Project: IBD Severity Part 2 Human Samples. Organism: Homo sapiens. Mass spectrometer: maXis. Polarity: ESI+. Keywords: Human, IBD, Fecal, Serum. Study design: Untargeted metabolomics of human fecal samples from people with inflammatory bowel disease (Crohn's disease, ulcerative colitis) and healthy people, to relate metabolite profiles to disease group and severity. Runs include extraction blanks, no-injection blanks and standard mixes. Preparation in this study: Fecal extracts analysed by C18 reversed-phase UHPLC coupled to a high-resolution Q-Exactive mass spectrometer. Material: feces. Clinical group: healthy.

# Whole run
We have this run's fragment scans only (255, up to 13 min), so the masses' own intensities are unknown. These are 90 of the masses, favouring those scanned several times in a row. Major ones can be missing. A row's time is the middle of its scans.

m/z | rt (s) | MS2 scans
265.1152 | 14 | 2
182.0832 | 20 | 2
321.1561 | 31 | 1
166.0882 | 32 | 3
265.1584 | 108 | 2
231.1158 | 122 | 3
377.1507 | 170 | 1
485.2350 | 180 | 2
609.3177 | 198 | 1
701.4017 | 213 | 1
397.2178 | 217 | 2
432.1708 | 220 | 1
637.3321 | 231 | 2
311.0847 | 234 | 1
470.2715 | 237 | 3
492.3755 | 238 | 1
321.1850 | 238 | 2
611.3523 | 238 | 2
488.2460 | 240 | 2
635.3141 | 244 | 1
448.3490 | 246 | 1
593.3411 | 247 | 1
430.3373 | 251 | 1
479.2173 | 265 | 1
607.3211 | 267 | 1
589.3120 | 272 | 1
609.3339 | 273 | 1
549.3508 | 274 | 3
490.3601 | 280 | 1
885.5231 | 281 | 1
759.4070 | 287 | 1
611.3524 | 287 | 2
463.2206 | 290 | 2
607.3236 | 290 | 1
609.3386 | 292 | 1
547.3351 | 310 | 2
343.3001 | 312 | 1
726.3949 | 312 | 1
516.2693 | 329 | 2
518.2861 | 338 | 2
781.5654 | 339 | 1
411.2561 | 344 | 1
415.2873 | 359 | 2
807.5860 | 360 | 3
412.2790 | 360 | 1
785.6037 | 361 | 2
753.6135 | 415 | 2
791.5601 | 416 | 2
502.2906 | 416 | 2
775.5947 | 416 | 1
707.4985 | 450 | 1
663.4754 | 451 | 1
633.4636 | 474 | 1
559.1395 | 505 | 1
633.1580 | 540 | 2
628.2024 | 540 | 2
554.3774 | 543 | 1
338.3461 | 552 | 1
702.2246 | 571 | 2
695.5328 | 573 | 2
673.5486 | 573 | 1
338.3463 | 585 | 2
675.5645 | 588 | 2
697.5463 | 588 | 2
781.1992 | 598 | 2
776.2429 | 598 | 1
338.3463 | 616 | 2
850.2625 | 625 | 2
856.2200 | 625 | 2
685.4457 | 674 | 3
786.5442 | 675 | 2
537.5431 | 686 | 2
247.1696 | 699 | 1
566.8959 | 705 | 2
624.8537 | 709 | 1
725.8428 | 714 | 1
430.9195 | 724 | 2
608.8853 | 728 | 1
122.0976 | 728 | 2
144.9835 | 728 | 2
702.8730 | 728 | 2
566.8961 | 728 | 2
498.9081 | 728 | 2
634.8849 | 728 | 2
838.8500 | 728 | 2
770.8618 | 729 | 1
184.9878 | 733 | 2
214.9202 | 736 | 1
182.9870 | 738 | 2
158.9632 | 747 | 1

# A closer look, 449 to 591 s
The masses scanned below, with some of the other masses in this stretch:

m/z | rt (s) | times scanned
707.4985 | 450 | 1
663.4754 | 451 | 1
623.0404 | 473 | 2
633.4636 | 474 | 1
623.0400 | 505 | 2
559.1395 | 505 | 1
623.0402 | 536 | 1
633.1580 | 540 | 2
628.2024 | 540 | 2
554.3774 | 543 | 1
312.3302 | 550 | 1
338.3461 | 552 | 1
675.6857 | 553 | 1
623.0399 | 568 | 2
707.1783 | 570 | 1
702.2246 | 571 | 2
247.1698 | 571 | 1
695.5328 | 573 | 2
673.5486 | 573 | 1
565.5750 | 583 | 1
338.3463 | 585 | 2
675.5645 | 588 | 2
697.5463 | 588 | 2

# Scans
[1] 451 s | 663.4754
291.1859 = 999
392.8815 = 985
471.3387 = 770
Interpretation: Best ion formula, uncertain: C33H68NaO11+. Another ion of the same compound would help confirm this.

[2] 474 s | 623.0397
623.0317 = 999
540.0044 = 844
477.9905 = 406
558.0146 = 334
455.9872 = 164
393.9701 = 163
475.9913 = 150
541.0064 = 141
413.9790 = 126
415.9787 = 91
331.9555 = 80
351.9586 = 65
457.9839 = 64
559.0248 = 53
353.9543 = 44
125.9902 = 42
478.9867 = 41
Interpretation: Likely inorganic or metal-containing ion. A better scan would help confirm this.

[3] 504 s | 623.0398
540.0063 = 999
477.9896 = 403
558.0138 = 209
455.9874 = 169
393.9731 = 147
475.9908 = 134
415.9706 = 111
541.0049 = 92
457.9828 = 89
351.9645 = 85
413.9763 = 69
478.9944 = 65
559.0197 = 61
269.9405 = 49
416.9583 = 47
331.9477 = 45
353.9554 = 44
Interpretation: Likely inorganic or metal-containing ion. A better scan would help confirm this.

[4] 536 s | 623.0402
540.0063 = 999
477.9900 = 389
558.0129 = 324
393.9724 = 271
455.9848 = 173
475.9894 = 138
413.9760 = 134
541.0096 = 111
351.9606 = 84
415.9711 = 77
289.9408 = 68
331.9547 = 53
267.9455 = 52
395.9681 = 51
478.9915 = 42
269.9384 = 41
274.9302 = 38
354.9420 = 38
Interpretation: Likely inorganic or metal-containing ion. A better scan would help confirm this.

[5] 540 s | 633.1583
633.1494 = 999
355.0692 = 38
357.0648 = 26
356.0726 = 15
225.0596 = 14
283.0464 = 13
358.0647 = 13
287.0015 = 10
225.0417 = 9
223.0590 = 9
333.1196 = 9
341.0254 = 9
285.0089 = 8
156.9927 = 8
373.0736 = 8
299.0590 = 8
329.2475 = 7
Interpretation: Likely siloxane background ion. A better scan would help confirm this.

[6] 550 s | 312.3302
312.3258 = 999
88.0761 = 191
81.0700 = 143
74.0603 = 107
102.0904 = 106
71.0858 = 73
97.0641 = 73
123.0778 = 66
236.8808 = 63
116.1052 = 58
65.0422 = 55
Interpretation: Likely formula C20H41NO ([M+H]+, ion C20H42NO+). A better scan would help confirm this.
Chance of each structure for C20H41NO [M+H]+:
- Icosanamide, CCCCCCCCCCCCCCCCCCCC(N)=O (27%)
- other (73%)
Annotated peaks:
- 71.0858: C5H11+
- 74.0603: C3H8NO+
- 81.0700: C6H9+
- 88.0761: C4H10NO+
- 97.0641: C6H9O+
- 102.0904: C5H12NO+
- 116.1052: C6H14NO+
- 312.3258: C20H42NO+ precursor

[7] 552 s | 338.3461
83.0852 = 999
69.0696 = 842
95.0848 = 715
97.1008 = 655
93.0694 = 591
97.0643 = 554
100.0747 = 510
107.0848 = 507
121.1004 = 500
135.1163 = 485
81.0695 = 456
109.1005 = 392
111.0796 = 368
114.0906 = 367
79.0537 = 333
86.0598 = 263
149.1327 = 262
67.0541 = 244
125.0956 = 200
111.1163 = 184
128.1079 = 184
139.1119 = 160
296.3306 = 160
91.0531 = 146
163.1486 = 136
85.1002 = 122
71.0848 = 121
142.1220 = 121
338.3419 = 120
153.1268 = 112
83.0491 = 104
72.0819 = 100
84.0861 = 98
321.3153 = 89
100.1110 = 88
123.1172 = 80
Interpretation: Likely formula C22H43NO ([M+H]+, ion C22H44NO+). A better scan would help confirm this.
Annotated peaks:
- 67.0541: C5H7+
- 69.0696: C5H9+
- 71.0848: C5H11+
- 72.0819: C4H10N+
- 79.0537: C6H7+
- 81.0695: C6H9+
- 83.0491: C5H7O+
- 83.0852: C6H11+
- 85.1002: C6H13+
- 86.0598: C4H8NO+
- 91.0531: C7H7+
- 93.0694: C7H9+
- 95.0848: C7H11+
- 97.0643: C6H9O+
- 97.1008: C7H13+
- 100.0747: C5H10NO+
- 100.1110: C6H14N+
- 107.0848: C8H11+
- 109.1005: C8H13+
- 111.0796: C7H11O+
- 111.1163: C8H15+
- 114.0906: C6H12NO+
- 121.1004: C9H13+
- 123.1172: C9H15+
- 125.0956: C8H13O+
- 128.1079: C7H14NO+
- 135.1163: C10H15+
- 139.1119: C9H15O+
- 142.1220: C8H16NO+
- 149.1327: C11H17+
- 153.1268: C10H17O+
- 163.1486: C12H19+
- 296.3306: C20H42N+ (C2H2O lost)
- 321.3153: C22H41O+ (NH3 lost)
- 338.3419: C22H44NO+ precursor

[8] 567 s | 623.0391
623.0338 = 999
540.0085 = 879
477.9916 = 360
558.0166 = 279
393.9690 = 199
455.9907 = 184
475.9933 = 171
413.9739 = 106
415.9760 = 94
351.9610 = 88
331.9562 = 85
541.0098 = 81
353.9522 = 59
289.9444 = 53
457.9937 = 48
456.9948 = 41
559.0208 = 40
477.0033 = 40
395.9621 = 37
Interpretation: Likely inorganic or metal-containing ion. A better scan would help confirm this.

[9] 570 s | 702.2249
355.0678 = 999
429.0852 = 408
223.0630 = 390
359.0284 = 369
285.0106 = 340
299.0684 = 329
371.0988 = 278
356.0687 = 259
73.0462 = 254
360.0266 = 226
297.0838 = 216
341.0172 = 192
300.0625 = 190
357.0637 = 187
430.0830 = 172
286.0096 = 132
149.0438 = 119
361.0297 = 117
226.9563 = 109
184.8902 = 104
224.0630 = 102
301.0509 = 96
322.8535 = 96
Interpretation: Likely siloxane background ion.

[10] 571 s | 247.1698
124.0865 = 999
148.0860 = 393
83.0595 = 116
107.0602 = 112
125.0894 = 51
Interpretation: Best ion formula, uncertain: C12H19N6+. A better scan would help confirm this.
Annotated peaks:
- 83.0595: C4H7N2+
- 107.0602: C6H7N2+
- 124.0865: C6H10N3+
- 148.0860: C8H10N3+ (C4H9N3 lost)

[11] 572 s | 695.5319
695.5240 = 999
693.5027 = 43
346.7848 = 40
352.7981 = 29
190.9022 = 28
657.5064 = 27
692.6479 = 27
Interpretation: Best ion formula, uncertain: C42H72NaO6+. A better scan would help confirm this.

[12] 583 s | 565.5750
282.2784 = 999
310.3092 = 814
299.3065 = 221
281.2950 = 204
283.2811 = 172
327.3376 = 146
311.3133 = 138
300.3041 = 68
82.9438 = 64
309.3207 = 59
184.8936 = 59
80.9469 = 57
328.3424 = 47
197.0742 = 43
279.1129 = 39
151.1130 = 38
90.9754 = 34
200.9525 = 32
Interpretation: Likely N-[2-(hexadecanoylamino)ethyl]octadecanamide, CCCCCCCCCCCCCCCCCC(=O)NCCNC(=O)CCCCCCCCCCCCCCC or a close isomer (C36H72N2O2, [M+H]+).
Annotated peaks:
- 281.2950: C18H37N2+
- 282.2784: C18H36NO+
- 299.3065: C18H39N2O+
- 310.3092: C20H40NO+
- 327.3376: C20H43N2O+

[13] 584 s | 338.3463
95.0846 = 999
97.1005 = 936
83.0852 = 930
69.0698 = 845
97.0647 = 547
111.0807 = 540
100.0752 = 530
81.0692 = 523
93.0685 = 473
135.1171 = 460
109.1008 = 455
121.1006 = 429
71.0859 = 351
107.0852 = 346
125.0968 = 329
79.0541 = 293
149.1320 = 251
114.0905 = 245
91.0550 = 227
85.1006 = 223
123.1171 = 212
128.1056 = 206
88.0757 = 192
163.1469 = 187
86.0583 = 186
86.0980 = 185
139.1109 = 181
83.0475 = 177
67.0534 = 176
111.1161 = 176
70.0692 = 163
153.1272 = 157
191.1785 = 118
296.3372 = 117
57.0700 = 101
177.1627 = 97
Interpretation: Likely formula C22H43NO ([M+H]+, ion C22H44NO+). A better scan would help confirm this.
Annotated peaks:
- 57.0700: C4H9+
- 67.0534: C5H7+
- 69.0698: C5H9+
- 71.0859: C5H11+
- 79.0541: C6H7+
- 81.0692: C6H9+
- 83.0475: C5H7O+
- 83.0852: C6H11+
- 85.1006: C6H13+
- 86.0583: C4H8NO+
- 88.0757: C4H10NO+
- 91.0550: C7H7+
- 93.0685: C7H9+
- 95.0846: C7H11+
- 97.0647: C6H9O+
- 97.1005: C7H13+
- 100.0752: C5H10NO+
- 107.0852: C8H11+
- 109.1008: C8H13+
- 111.0807: C7H11O+
- 111.1161: C8H15+
- 114.0905: C6H12NO+
- 121.1006: C9H13+
- 123.1171: C9H15+
- 125.0968: C8H13O+
- 128.1056: C7H14NO+
- 135.1171: C10H15+
- 139.1109: C9H15O+
- 149.1320: C11H17+
- 153.1272: C10H17O+
- 163.1469: C12H19+
- 177.1627: C13H21+

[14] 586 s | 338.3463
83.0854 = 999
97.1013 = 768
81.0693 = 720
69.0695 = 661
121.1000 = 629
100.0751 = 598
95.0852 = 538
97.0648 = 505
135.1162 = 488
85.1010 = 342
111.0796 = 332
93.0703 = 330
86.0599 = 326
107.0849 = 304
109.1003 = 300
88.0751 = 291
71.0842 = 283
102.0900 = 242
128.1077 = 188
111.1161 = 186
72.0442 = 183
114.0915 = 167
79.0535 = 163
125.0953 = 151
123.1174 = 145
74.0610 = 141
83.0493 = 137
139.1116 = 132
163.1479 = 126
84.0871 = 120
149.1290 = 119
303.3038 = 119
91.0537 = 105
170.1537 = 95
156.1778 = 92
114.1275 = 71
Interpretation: Likely formula C22H43NO ([M+H]+, ion C22H44NO+). A better scan would help confirm this.
Annotated peaks:
- 69.0695: C5H9+
- 71.0842: C5H11+
- 72.0442: C3H6NO+
- 74.0610: C3H8NO+
- 79.0535: C6H7+
- 81.0693: C6H9+
- 83.0493: C5H7O+
- 83.0854: C6H11+
- 85.1010: C6H13+
- 86.0599: C4H8NO+
- 88.0751: C4H10NO+
- 91.0537: C7H7+
- 93.0703: C7H9+
- 95.0852: C7H11+
- 97.0648: C6H9O+
- 97.1013: C7H13+
- 100.0751: C5H10NO+
- 102.0900: C5H12NO+
- 107.0849: C8H11+
- 109.1003: C8H13+
- 111.0796: C7H11O+
- 111.1161: C8H15+
- 114.0915: C6H12NO+
- 114.1275: C7H16N+
- 121.1000: C9H13+
- 123.1174: C9H15+
- 125.0953: C8H13O+
- 128.1077: C7H14NO+
- 135.1162: C10H15+
- 139.1116: C9H15O+
- 163.1479: C12H19+
- 170.1537: C10H20NO+
- 303.3038: C22H39+ (H2O + NH3 lost)

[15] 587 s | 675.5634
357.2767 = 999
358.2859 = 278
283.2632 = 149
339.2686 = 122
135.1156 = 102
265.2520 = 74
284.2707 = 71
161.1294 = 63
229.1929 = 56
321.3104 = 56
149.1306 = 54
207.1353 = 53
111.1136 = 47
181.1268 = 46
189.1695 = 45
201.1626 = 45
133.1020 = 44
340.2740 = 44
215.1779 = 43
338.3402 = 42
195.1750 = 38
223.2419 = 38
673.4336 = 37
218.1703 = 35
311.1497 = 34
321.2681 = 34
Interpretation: Likely formula C42H74O6 ([M+H]+, ion C42H75O6+).
Chance of each structure for C42H74O6 [M+H]+:
- CCCCCCC(O)CCCCCCCCCCC(=O)OC1CCC2(C)C(CCC3C2CC(O)C2(C)C(C(C)CCC(=O)O)CCC32)C1 (in silico) (8%)
- CCCCCCC(O)CCCCCCCCCCC(=O)OC1CCC2(C)C(C1)CC(O)C1C2CCC2(C)C(C(C)CCC(=O)O)CCC12 (in silico) (6%)
- other (86%)
Annotated peaks:
- 133.1020: C10H13+
- 135.1156: C10H15+
- 149.1306: C11H17+
- 201.1626: C15H21+
- 207.1353: C13H19O2+
- 215.1779: C16H23+
- 229.1929: C17H25+
- 265.2520: C18H33O+
- 283.2632: C18H35O2+
- 321.3104: C22H41O+
- 339.2686: C24H35O+
- 357.2767: C24H37O2+

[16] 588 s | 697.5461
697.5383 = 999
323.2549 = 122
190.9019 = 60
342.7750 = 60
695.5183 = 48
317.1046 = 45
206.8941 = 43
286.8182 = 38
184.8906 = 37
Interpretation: Appears at about the same time as scan 15, and together they fit one molecule, C42H74O6, as [M+H]+ there and [M+Na]+ here. The ion is then C42H74NaO6+.

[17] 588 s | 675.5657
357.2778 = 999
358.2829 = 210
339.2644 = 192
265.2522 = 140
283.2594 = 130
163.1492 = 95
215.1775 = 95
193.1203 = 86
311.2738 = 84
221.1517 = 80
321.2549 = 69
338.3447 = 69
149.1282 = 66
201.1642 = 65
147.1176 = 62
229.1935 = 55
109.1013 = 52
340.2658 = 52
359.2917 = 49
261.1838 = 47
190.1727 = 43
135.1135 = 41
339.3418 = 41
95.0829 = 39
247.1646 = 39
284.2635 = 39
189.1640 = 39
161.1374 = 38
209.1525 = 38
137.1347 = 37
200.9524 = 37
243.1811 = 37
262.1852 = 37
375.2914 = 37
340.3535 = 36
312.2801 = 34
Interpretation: Best ion formula, uncertain: C42H75O6+. A better scan would help confirm this.
Chance of each structure for C42H74O6 [M+H]+:
- CCCCCCC(O)CCCCCCCCCCC(=O)OC1CCC2(C)C(CCC3C2CC(O)C2(C)C(C(C)CCC(=O)O)CCC32)C1 (in silico) (6%)
- CCCCCCC(O)CCCCCCCCCCC(=O)OC1CCC2(C)C(C1)CC(O)C1C2CCC2(C)C(C(C)CCC(=O)O)CCC12 (in silico) (4%)
- other (90%)
Annotated peaks:
- 109.1013: C8H13+
- 147.1176: C11H15+
- 193.1203: C12H17O2+
- 201.1642: C15H21+
- 215.1775: C16H23+
- 221.1517: C14H21O2+
- 229.1935: C17H25+
- 261.1838: C17H25O2+
- 265.2522: C18H33O+
- 283.2594: C18H35O2+
- 311.2738: C23H35+
- 321.2549: C24H33+
- 339.2644: C24H35O+
- 357.2778: C24H37O2+
- 359.2917: C24H39O2+

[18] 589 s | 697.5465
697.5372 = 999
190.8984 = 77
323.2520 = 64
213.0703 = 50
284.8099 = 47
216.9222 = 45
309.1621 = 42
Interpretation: Comes out with scan 15, and together they fit one molecule, C42H74O6, as [M+H]+ there and [M+Na]+ here. So this ion is probably C42H74NaO6+.

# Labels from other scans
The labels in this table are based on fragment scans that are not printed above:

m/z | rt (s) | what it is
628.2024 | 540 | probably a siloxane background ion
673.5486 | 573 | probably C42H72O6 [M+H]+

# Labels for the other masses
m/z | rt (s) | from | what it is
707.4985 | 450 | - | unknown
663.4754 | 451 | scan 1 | tentatively C33H68NaO11+
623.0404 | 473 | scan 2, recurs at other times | probably an inorganic or metal-containing ion (perhaps background, or a peak's tail)
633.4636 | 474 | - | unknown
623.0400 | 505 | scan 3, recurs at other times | probably an inorganic or metal-containing ion (perhaps background, or a peak's tail)
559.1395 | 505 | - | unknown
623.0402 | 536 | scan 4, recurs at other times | probably an inorganic or metal-containing ion (perhaps background, or a peak's tail)
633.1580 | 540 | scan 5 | probably a siloxane background ion
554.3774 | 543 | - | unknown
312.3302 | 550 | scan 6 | probably C20H41NO [M+H]+
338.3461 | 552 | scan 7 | probably C22H43NO [M+H]+
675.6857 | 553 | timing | probably [2M+H]+ of the molecule that gives 338.3461 (C22H43NO)
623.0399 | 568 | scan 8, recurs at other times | probably an inorganic or metal-containing ion (perhaps background, or a peak's tail)
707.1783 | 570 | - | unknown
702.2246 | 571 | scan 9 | probably a siloxane background ion
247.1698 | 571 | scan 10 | tentatively C12H19N6+
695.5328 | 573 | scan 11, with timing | probably [M+Na]+ of the molecule that gives 673.5486 (C42H72O6)
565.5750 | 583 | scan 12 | likely N-[2-(hexadecanoylamino)ethyl]octadecanamide or an isomer, C36H72N2O2 [M+H]+, usually a lab contaminant
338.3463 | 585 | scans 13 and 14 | probably C22H43NO [M+H]+
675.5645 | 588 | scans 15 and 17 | probably C42H74O6 [M+H]+
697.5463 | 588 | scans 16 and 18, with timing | probably [M+Na]+ of the molecule that gives 675.5645 (C42H74O6)

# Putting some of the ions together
- At 552 s, 2 masses probably come from one molecule, C22H43NO: 338.3461 [M+H]+ and 675.6857 [2M+H]+.
- At 573 s, 2 masses probably come from one molecule, C42H72O6: 673.5486 [M+H]+ and 695.5328 [M+Na]+.
- At 588 s, 2 masses probably come from one molecule, C42H74O6: 675.5645 [M+H]+ and 697.5463 [M+Na]+.